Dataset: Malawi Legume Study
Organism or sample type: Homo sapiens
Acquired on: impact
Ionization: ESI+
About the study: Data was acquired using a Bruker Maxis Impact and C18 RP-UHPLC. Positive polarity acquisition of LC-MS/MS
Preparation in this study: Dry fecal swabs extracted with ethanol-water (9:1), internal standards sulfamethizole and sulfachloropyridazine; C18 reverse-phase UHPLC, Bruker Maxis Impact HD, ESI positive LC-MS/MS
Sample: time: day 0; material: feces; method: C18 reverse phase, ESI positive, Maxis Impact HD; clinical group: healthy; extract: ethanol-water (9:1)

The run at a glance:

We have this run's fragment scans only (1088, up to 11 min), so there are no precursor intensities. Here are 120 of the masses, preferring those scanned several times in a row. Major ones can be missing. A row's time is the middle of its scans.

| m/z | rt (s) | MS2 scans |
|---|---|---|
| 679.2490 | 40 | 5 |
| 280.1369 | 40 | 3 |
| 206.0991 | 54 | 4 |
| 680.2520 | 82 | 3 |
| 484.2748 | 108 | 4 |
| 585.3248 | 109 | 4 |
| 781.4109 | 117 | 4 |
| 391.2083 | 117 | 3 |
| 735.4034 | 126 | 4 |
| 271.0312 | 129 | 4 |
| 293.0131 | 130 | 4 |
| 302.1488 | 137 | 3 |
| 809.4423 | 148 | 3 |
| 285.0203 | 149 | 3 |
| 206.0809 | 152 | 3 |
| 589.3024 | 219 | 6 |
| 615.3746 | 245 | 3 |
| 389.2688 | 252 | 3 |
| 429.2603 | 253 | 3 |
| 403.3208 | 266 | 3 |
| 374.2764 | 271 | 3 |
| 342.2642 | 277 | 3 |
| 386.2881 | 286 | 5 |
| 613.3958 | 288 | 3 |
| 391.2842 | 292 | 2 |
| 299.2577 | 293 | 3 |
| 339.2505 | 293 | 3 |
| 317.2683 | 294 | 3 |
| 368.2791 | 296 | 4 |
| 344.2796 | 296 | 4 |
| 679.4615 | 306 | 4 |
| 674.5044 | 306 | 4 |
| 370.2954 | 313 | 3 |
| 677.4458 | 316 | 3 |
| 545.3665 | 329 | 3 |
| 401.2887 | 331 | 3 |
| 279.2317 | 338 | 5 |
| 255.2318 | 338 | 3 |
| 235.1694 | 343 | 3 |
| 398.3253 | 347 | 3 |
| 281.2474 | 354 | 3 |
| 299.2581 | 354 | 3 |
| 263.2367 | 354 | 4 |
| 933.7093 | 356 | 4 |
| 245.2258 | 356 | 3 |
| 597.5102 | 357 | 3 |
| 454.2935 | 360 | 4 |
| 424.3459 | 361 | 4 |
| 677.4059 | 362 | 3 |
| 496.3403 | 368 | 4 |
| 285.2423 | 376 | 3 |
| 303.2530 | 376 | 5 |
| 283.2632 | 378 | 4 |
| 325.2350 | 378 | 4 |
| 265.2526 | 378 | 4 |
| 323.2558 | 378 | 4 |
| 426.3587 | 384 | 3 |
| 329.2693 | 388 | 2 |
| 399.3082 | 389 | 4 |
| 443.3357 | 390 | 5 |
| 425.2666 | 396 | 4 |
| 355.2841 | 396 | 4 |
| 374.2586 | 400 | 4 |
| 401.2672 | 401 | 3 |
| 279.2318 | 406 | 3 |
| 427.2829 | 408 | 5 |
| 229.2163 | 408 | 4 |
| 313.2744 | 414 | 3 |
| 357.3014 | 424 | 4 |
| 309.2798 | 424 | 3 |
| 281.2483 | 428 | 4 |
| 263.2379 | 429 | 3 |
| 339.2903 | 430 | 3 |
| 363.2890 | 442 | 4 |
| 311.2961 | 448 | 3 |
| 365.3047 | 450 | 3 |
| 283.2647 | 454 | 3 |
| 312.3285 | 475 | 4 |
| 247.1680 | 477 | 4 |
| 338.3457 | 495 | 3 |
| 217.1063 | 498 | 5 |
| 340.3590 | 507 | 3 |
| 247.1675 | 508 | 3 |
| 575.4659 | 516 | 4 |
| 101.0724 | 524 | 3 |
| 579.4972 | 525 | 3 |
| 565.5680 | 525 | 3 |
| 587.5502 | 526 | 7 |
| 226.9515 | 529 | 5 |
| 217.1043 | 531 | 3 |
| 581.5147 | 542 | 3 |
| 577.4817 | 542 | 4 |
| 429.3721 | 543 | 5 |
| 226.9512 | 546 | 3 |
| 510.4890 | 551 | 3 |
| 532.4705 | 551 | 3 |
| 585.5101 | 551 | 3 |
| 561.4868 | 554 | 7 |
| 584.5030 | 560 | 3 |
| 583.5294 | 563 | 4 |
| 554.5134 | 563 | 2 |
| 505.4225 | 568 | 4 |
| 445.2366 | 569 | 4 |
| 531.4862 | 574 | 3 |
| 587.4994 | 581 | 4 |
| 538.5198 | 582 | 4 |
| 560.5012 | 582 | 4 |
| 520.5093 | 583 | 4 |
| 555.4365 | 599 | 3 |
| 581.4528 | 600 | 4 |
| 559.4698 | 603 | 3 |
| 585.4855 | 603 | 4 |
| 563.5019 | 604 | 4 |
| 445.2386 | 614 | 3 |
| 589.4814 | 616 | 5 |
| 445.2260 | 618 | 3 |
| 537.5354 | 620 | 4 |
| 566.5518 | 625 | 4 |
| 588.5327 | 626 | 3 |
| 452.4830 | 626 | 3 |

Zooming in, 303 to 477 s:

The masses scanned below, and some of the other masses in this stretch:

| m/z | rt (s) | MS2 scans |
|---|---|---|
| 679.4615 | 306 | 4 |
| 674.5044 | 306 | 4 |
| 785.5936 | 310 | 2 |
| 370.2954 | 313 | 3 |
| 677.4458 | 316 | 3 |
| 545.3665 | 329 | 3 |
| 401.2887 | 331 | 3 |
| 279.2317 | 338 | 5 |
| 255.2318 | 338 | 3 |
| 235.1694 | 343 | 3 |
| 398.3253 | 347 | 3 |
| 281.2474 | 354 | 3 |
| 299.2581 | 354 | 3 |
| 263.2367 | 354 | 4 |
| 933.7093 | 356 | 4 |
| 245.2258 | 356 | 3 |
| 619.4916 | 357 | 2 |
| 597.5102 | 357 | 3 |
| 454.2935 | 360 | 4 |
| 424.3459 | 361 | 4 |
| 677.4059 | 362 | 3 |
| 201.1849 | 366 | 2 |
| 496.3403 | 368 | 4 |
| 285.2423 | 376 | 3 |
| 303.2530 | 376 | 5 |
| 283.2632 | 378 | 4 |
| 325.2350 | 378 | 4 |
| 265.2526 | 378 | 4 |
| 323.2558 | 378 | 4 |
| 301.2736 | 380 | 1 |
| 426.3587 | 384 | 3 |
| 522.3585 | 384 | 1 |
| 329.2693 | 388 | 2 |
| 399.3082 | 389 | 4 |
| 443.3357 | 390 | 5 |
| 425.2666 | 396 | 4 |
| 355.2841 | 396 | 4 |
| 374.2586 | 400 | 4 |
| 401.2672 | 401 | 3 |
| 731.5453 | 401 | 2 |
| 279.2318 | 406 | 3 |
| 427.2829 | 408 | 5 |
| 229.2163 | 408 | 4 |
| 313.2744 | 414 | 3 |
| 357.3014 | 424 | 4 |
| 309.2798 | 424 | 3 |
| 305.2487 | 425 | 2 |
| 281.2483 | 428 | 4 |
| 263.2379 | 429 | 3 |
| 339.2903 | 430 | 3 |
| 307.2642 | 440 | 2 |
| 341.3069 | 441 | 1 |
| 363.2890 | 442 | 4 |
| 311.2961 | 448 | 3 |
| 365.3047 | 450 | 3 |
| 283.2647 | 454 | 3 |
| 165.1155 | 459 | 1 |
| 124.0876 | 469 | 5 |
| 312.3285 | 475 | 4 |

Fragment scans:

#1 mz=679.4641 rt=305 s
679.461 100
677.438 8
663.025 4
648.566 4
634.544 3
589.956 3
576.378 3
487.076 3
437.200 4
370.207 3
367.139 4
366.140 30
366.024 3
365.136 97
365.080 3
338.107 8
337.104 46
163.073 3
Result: Ion formula probably C33H68NaO12+. This ion alone may not settle the call.

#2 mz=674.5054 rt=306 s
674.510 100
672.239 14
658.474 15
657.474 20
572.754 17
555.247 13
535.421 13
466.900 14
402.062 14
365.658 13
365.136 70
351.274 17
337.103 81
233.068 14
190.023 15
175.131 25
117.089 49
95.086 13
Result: Ion formula probably C33H72NO12+. This scan alone may not settle the call.

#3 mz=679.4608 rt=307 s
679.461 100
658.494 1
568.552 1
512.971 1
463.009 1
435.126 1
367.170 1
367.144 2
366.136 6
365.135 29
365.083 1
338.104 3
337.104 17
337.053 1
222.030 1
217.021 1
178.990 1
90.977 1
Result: Ion formula probably C33H68NaO12+. This ion alone may not settle the call.

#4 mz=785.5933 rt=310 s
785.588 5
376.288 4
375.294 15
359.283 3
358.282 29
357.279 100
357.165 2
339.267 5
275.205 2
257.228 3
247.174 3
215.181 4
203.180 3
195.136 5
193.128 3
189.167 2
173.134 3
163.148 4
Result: Composition C48H81O8+; not identified further.
Assigned peaks: 163.148: C12H19+ | 195.136: C12H19O2+ | 215.181: C16H23+ | 339.267: C24H35O+ | 357.279: C24H37O2+ | 785.588: C48H81O8+ (precursor)

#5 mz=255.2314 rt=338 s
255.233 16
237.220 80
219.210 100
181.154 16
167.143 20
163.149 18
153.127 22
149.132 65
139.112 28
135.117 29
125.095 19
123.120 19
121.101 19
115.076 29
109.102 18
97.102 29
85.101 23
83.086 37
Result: Composition C16H31O2+; not identified further.
Assigned peaks: 83.086: C6H11+ | 85.101: C6H13+ | 97.102: C7H13+ | 109.102: C8H13+ | 115.076: C6H11O2+ | 121.101: C9H13+ | 125.095: C8H13O+ | 135.117: C10H15+ | 139.112: C9H15O+ | 153.127: C10H17O+ | 167.143: C11H19O+ | 219.210: C16H27+ | 237.220: C16H29O+ | 255.233: C16H31O2+ (precursor)

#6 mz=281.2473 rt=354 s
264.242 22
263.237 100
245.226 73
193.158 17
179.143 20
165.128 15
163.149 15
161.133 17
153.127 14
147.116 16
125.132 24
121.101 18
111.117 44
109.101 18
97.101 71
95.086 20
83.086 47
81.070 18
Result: Composition C18H33O2+; not identified further. Likely class: Fatty Acyls.
Assigned peaks: 81.070: C6H9+ | 83.086: C6H11+ | 95.086: C7H11+ | 97.101: C7H13+ | 109.101: C8H13+ | 111.117: C8H15+ | 121.101: C9H13+ | 125.132: C9H17+ | 147.116: C11H15+ | 153.127: C10H17O+ | 163.149: C12H19+ | 165.128: C11H17O+ | 179.143: C12H19O+ | 193.158: C13H21O+ | 245.226: C18H29+ | 263.237: C18H31O+

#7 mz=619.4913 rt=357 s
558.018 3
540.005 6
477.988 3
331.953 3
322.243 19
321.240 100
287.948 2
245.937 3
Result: Composition C36H68NaO6+; not identified further.

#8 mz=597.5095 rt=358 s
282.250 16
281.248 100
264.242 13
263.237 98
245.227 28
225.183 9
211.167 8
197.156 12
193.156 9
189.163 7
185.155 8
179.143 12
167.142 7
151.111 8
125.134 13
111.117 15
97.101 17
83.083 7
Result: Composition C36H69O6+; not identified further. Likely class: Fatty Acyls.
Assigned peaks: 97.101: C7H13+ | 111.117: C8H15+ | 125.134: C9H17+ | 151.111: C10H15O+ | 167.142: C11H19O+ | 179.143: C12H19O+ | 185.155: C11H21O2+ | 189.163: C14H21+ | 211.167: C13H23O2+ | 225.183: C14H25O2+ | 245.227: C18H29+ | 263.237: C18H31O+ | 281.248: C18H33O2+

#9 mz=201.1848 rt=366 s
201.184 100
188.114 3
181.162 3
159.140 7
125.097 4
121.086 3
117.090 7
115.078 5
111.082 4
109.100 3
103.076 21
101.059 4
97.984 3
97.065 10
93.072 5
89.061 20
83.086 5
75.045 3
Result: Composition C12H25O2+; not identified further. Likely class: Fatty Acyls.
Assigned peaks: 75.045: C3H7O2+ | 83.086: C6H11+ | 97.065: C6H9O+ | 101.059: C5H9O2+ | 103.076: C5H11O2+ | 109.100: C8H13+ | 117.090: C6H13O2+ | 201.184: C12H25O2+ (precursor)
Candidates for C12H24O2 [M+H]+, with the chance of each: 5% Methyl undecanoate, CCCCCCCCCCC(=O)OC | 4% Dodecanoic acid, CCCCCCCCCCCC(=O)O | 4% Decyl acetate, CCCCCCCCCCOC(C)=O | 87% not listed

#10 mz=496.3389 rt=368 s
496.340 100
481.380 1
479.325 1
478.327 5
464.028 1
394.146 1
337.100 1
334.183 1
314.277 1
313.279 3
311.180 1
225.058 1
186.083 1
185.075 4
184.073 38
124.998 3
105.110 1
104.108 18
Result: Level 3: LPC 16:0 | C24H50NO7P | [M+H]+.
Assigned peaks: 104.108: C5H14NO+ | 124.998: C2H6O4P+ | 184.073: C5H15NO4P+ | 478.327: C24H49NO6P+ | 496.340: C24H51NO7P+ (precursor)

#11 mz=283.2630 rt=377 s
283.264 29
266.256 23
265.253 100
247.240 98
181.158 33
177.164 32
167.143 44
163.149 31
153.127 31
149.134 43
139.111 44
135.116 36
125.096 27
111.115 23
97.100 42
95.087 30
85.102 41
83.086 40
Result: Composition C18H35O2+; not identified further. Likely class: Fatty Acyls.
Assigned peaks: 83.086: C6H11+ | 85.102: C6H13+ | 95.087: C7H11+ | 97.100: C7H13+ | 111.115: C8H15+ | 125.096: C8H13O+ | 135.116: C10H15+ | 139.111: C9H15O+ | 149.134: C11H17+ | 153.127: C10H17O+ | 167.143: C11H19O+ | 181.158: C12H21O+ | 247.240: C18H31+ | 265.253: C18H33O+ | 283.264: C18H35O2+ (precursor)

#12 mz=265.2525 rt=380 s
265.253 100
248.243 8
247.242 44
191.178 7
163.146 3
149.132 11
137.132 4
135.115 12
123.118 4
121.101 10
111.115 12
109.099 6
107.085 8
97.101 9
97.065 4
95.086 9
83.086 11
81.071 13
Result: Composition C18H33O+; not identified further.
Assigned peaks: 81.071: C6H9+ | 83.086: C6H11+ | 95.086: C7H11+ | 97.065: C6H9O+ | 97.101: C7H13+ | 107.085: C8H11+ | 109.099: C8H13+ | 111.115: C8H15+ | 121.101: C9H13+ | 123.118: C9H15+ | 135.115: C10H15+ | 137.132: C10H17+ | 149.132: C11H17+ | 191.178: C14H23+ | 247.242: C18H31+ | 265.253: C18H33O+ (precursor)

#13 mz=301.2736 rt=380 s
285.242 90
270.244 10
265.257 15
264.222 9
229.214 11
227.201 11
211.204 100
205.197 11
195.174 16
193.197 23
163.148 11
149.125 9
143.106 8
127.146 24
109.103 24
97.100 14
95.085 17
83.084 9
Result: C18H37O3+; most likely C18H36O3 as [M+H]+. No structure assigned.
Assigned peaks: 83.084: C6H11+ | 95.085: C7H11+ | 97.100: C7H13+ | 109.103: C8H13+ | 127.146: C9H19+ | 143.106: C8H15O2+ | 163.148: C12H19+ | 205.197: C15H25+ | 211.204: C14H27O+ | 227.201: C14H27O2+ | 229.214: C14H29O2+ | 285.242: C17H33O3+
Candidates for C18H36O3 [M+H]+, with the chance of each: 11% 2-hydroxybutyl tetradecanoate, CCCCCCCCCCCCCC(=O)OCC(O)CC | 8% CCCCCCCCCCCCCC(=O)OC(C)C(C)O (in silico) | 5% 1-hydroxybutan-2-yl tetradecanoate, CCCCCCCCCCCCCC(=O)OC(CC)CO | 76% not listed

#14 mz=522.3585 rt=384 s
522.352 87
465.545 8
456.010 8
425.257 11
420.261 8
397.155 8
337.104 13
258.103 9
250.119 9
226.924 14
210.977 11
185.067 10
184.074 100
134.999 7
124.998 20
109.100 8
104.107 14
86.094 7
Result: LPC 18:1, C26H52NO7P, [M+H]+; lysophosphatidylcholine by its class-specific fragments.
Assigned peaks: 104.107: C5H14NO+ | 109.100: C8H13+ | 250.119: C10H21NO4P+ | 522.352: C26H53NO7P+ (precursor)

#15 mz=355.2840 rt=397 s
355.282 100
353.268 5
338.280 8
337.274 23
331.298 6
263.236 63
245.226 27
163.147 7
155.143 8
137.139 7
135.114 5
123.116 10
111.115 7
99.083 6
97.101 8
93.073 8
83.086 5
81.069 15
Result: Composition C21H39O4+; not identified further.
Assigned peaks: 81.069: C6H9+ | 83.086: C6H11+ | 97.101: C7H13+ | 123.116: C9H15+ | 155.143: C10H19O+ | 163.147: C12H19+ | 245.226: C18H29+ | 263.236: C18H31O+ | 337.274: C21H37O3+ | 355.282: C21H39O4+ (precursor)

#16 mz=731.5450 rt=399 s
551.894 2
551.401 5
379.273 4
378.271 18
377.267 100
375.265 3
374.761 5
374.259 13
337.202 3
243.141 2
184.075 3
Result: Composition C42H76NaO8+; not identified further.

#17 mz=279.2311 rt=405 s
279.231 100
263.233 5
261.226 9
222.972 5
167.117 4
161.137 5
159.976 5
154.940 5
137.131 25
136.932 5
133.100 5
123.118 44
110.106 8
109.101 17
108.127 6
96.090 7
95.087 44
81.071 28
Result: Composition C18H31O2+; not identified further.
Assigned peaks: 81.071: C6H9+ | 95.087: C7H11+ | 109.101: C8H13+ | 123.118: C9H15+ | 133.100: C10H13+ | 137.131: C10H17+ | 279.231: C18H31O2+ (precursor)

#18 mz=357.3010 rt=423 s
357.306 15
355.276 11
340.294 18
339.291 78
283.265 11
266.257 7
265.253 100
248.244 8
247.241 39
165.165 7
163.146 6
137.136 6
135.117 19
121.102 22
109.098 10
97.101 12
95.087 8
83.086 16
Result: [M+H]+ of C21H40O4. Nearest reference: MG 18:1; the fit is partial.
Assigned peaks: 83.086: C6H11+ | 95.087: C7H11+ | 97.101: C7H13+ | 121.102: C9H13+ | 135.117: C10H15+ | 165.165: C12H21+ | 247.241: C18H31+ | 265.253: C18H33O+ | 283.265: C18H35O2+ | 339.291: C21H39O3+

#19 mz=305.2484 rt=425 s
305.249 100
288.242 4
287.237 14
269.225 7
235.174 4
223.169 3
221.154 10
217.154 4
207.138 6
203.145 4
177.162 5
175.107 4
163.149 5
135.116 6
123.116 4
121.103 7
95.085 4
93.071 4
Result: Level 3: C20H32O2 | [M+H]+ | FA 20:4 or isomer.
Assigned peaks: 93.071: C7H9+ | 95.085: C7H11+ | 121.103: C9H13+ | 123.116: C9H15+ | 135.116: C10H15+ | 163.149: C12H19+ | 177.162: C13H21+ | 207.138: C13H19O2+ | 221.154: C14H21O2+ | 223.169: C14H23O2+ | 269.225: C20H29+ | 287.237: C20H31O+ | 305.249: C20H33O2+ (precursor)

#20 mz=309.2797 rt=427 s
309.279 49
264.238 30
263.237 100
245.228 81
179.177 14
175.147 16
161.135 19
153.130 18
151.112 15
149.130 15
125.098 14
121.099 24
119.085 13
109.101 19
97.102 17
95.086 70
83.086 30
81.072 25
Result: C20H37O2+; most likely C20H36O2 as [M+H]+. No structure assigned.
Assigned peaks: 83.086: C6H11+ | 95.086: C7H11+ | 97.102: C7H13+ | 109.101: C8H13+ | 119.085: C9H11+ | 151.112: C10H15O+ | 245.228: C18H29+ | 263.237: C18H31O+ | 309.279: C20H37O2+ (precursor)

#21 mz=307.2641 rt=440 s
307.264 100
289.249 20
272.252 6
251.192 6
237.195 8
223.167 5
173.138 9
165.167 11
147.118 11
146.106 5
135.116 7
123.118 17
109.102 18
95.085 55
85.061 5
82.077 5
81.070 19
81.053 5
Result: Composition C20H35O2+; not identified further.
Assigned peaks: 81.070: C6H9+ | 95.085: C7H11+ | 109.102: C8H13+ | 135.116: C10H15+ | 223.167: C14H23O2+ | 307.264: C20H35O2+ (precursor)

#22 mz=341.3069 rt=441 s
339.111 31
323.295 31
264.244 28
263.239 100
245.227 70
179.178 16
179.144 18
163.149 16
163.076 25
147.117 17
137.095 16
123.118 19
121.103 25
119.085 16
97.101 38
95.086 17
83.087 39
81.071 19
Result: Ion formula probably C21H41O3+.
Assigned peaks: 81.071: C6H9+ | 83.087: C6H11+ | 95.086: C7H11+ | 97.101: C7H13+ | 119.085: C9H11+ | 121.103: C9H13+ | 123.118: C9H15+ | 137.095: C9H13O+ | 147.117: C11H15+ | 163.149: C12H19+ | 179.144: C12H19O+ | 179.178: C13H23+ | 245.227: C18H29+ | 263.239: C18H31O+ | 323.295: C21H39O2+

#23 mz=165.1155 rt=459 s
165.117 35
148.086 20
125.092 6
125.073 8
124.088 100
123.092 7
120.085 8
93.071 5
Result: Composition C8H13N4+; not identified further.
Assigned peaks: 123.092: C7H11N2+ | 124.088: C6H10N3+ | 148.086: C8H10N3+

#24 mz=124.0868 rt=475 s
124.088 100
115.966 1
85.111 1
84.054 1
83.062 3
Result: Composition C6H10N3+; not identified further.
Assigned peaks: 83.062: C4H7N2+ | 84.054: C3H6N3+ | 124.088: C6H10N3+ (precursor)

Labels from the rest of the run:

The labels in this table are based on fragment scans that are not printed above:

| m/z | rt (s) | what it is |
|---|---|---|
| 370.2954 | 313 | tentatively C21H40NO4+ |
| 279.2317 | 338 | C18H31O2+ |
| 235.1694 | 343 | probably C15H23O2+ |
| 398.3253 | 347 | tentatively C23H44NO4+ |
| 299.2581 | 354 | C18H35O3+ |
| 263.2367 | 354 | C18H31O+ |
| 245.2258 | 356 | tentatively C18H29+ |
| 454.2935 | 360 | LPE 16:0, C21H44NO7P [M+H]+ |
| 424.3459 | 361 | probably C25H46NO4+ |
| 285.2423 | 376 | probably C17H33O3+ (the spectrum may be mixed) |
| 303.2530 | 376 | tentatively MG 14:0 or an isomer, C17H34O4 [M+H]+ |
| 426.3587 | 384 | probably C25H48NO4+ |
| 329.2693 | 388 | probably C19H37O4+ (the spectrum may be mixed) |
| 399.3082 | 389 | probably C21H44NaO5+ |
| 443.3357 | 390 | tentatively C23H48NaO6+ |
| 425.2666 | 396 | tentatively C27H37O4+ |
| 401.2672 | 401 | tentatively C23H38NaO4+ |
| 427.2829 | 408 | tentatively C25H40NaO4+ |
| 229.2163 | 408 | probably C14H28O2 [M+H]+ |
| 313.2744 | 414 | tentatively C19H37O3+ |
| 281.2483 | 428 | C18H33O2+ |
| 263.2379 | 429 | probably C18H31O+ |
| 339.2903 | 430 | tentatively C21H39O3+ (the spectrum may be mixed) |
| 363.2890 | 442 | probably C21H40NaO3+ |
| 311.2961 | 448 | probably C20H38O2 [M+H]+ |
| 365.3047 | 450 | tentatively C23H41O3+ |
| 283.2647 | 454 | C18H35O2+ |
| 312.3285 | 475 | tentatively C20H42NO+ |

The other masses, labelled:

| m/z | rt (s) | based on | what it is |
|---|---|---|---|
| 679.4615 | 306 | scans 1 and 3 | tentatively C33H68NaO12+ |
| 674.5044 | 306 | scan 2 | tentatively C33H72NO12+ |
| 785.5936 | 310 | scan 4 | C48H81O8+ |
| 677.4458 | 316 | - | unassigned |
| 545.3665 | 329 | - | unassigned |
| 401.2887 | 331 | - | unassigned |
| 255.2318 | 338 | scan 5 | C16H31O2+ |
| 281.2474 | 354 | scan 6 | C18H33O2+ |
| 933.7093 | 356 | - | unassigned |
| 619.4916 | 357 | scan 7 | C36H68NaO6+ |
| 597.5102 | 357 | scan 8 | C36H69O6+ |
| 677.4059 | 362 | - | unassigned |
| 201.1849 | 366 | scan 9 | C12H25O2+ |
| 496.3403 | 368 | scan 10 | LPC 16:0, C24H50NO7P [M+H]+ |
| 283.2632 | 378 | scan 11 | C18H35O2+ |
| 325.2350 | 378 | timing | probably [M+Na]+ of the molecule that gives 303.2530 (tentatively MG 14:0 or an isomer) |
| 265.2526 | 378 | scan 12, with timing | probably [M+H-2H2O]+ of the molecule that gives 301.2736 (C18H36O3) |
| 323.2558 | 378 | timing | probably [M+Na]+ of the molecule that gives 301.2736 (C18H36O3) |
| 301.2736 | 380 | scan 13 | probably C18H36O3 [M+H]+ |
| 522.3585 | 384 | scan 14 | LPC 18:1, C26H52NO7P [M+H]+ |
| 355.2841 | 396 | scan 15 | C21H39O4+ |
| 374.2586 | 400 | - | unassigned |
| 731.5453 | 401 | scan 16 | C42H76NaO8+ |
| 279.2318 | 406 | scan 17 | C18H31O2+ |
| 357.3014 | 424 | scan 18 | tentatively MG 18:1 or an isomer, C21H40O4 [M+H]+ |
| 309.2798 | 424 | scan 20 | probably C20H36O2 [M+H]+ |
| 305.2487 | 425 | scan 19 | tentatively FA 20:4 or an isomer, C20H32O2 [M+H]+ |
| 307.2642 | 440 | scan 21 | C20H35O2+ |
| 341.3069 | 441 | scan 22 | tentatively C21H41O3+ |
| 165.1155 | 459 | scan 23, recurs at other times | C8H13N4+ (perhaps background, or a peak's tail) |
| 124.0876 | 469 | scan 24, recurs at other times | C6H10N3+ (perhaps background, or a peak's tail) |

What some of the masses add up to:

- At 376 s, 2 masses probably come from one molecule, tentatively MG 14:0 or an isomer (C17H34O4): 303.2530 [M+H]+ and 325.2350 [M+Na]+.
- At 380 s, 3 masses probably come from one molecule, C18H36O3: 301.2736 [M+H]+, 323.2558 [M+Na]+ and 265.2526 [M+H-2H2O]+.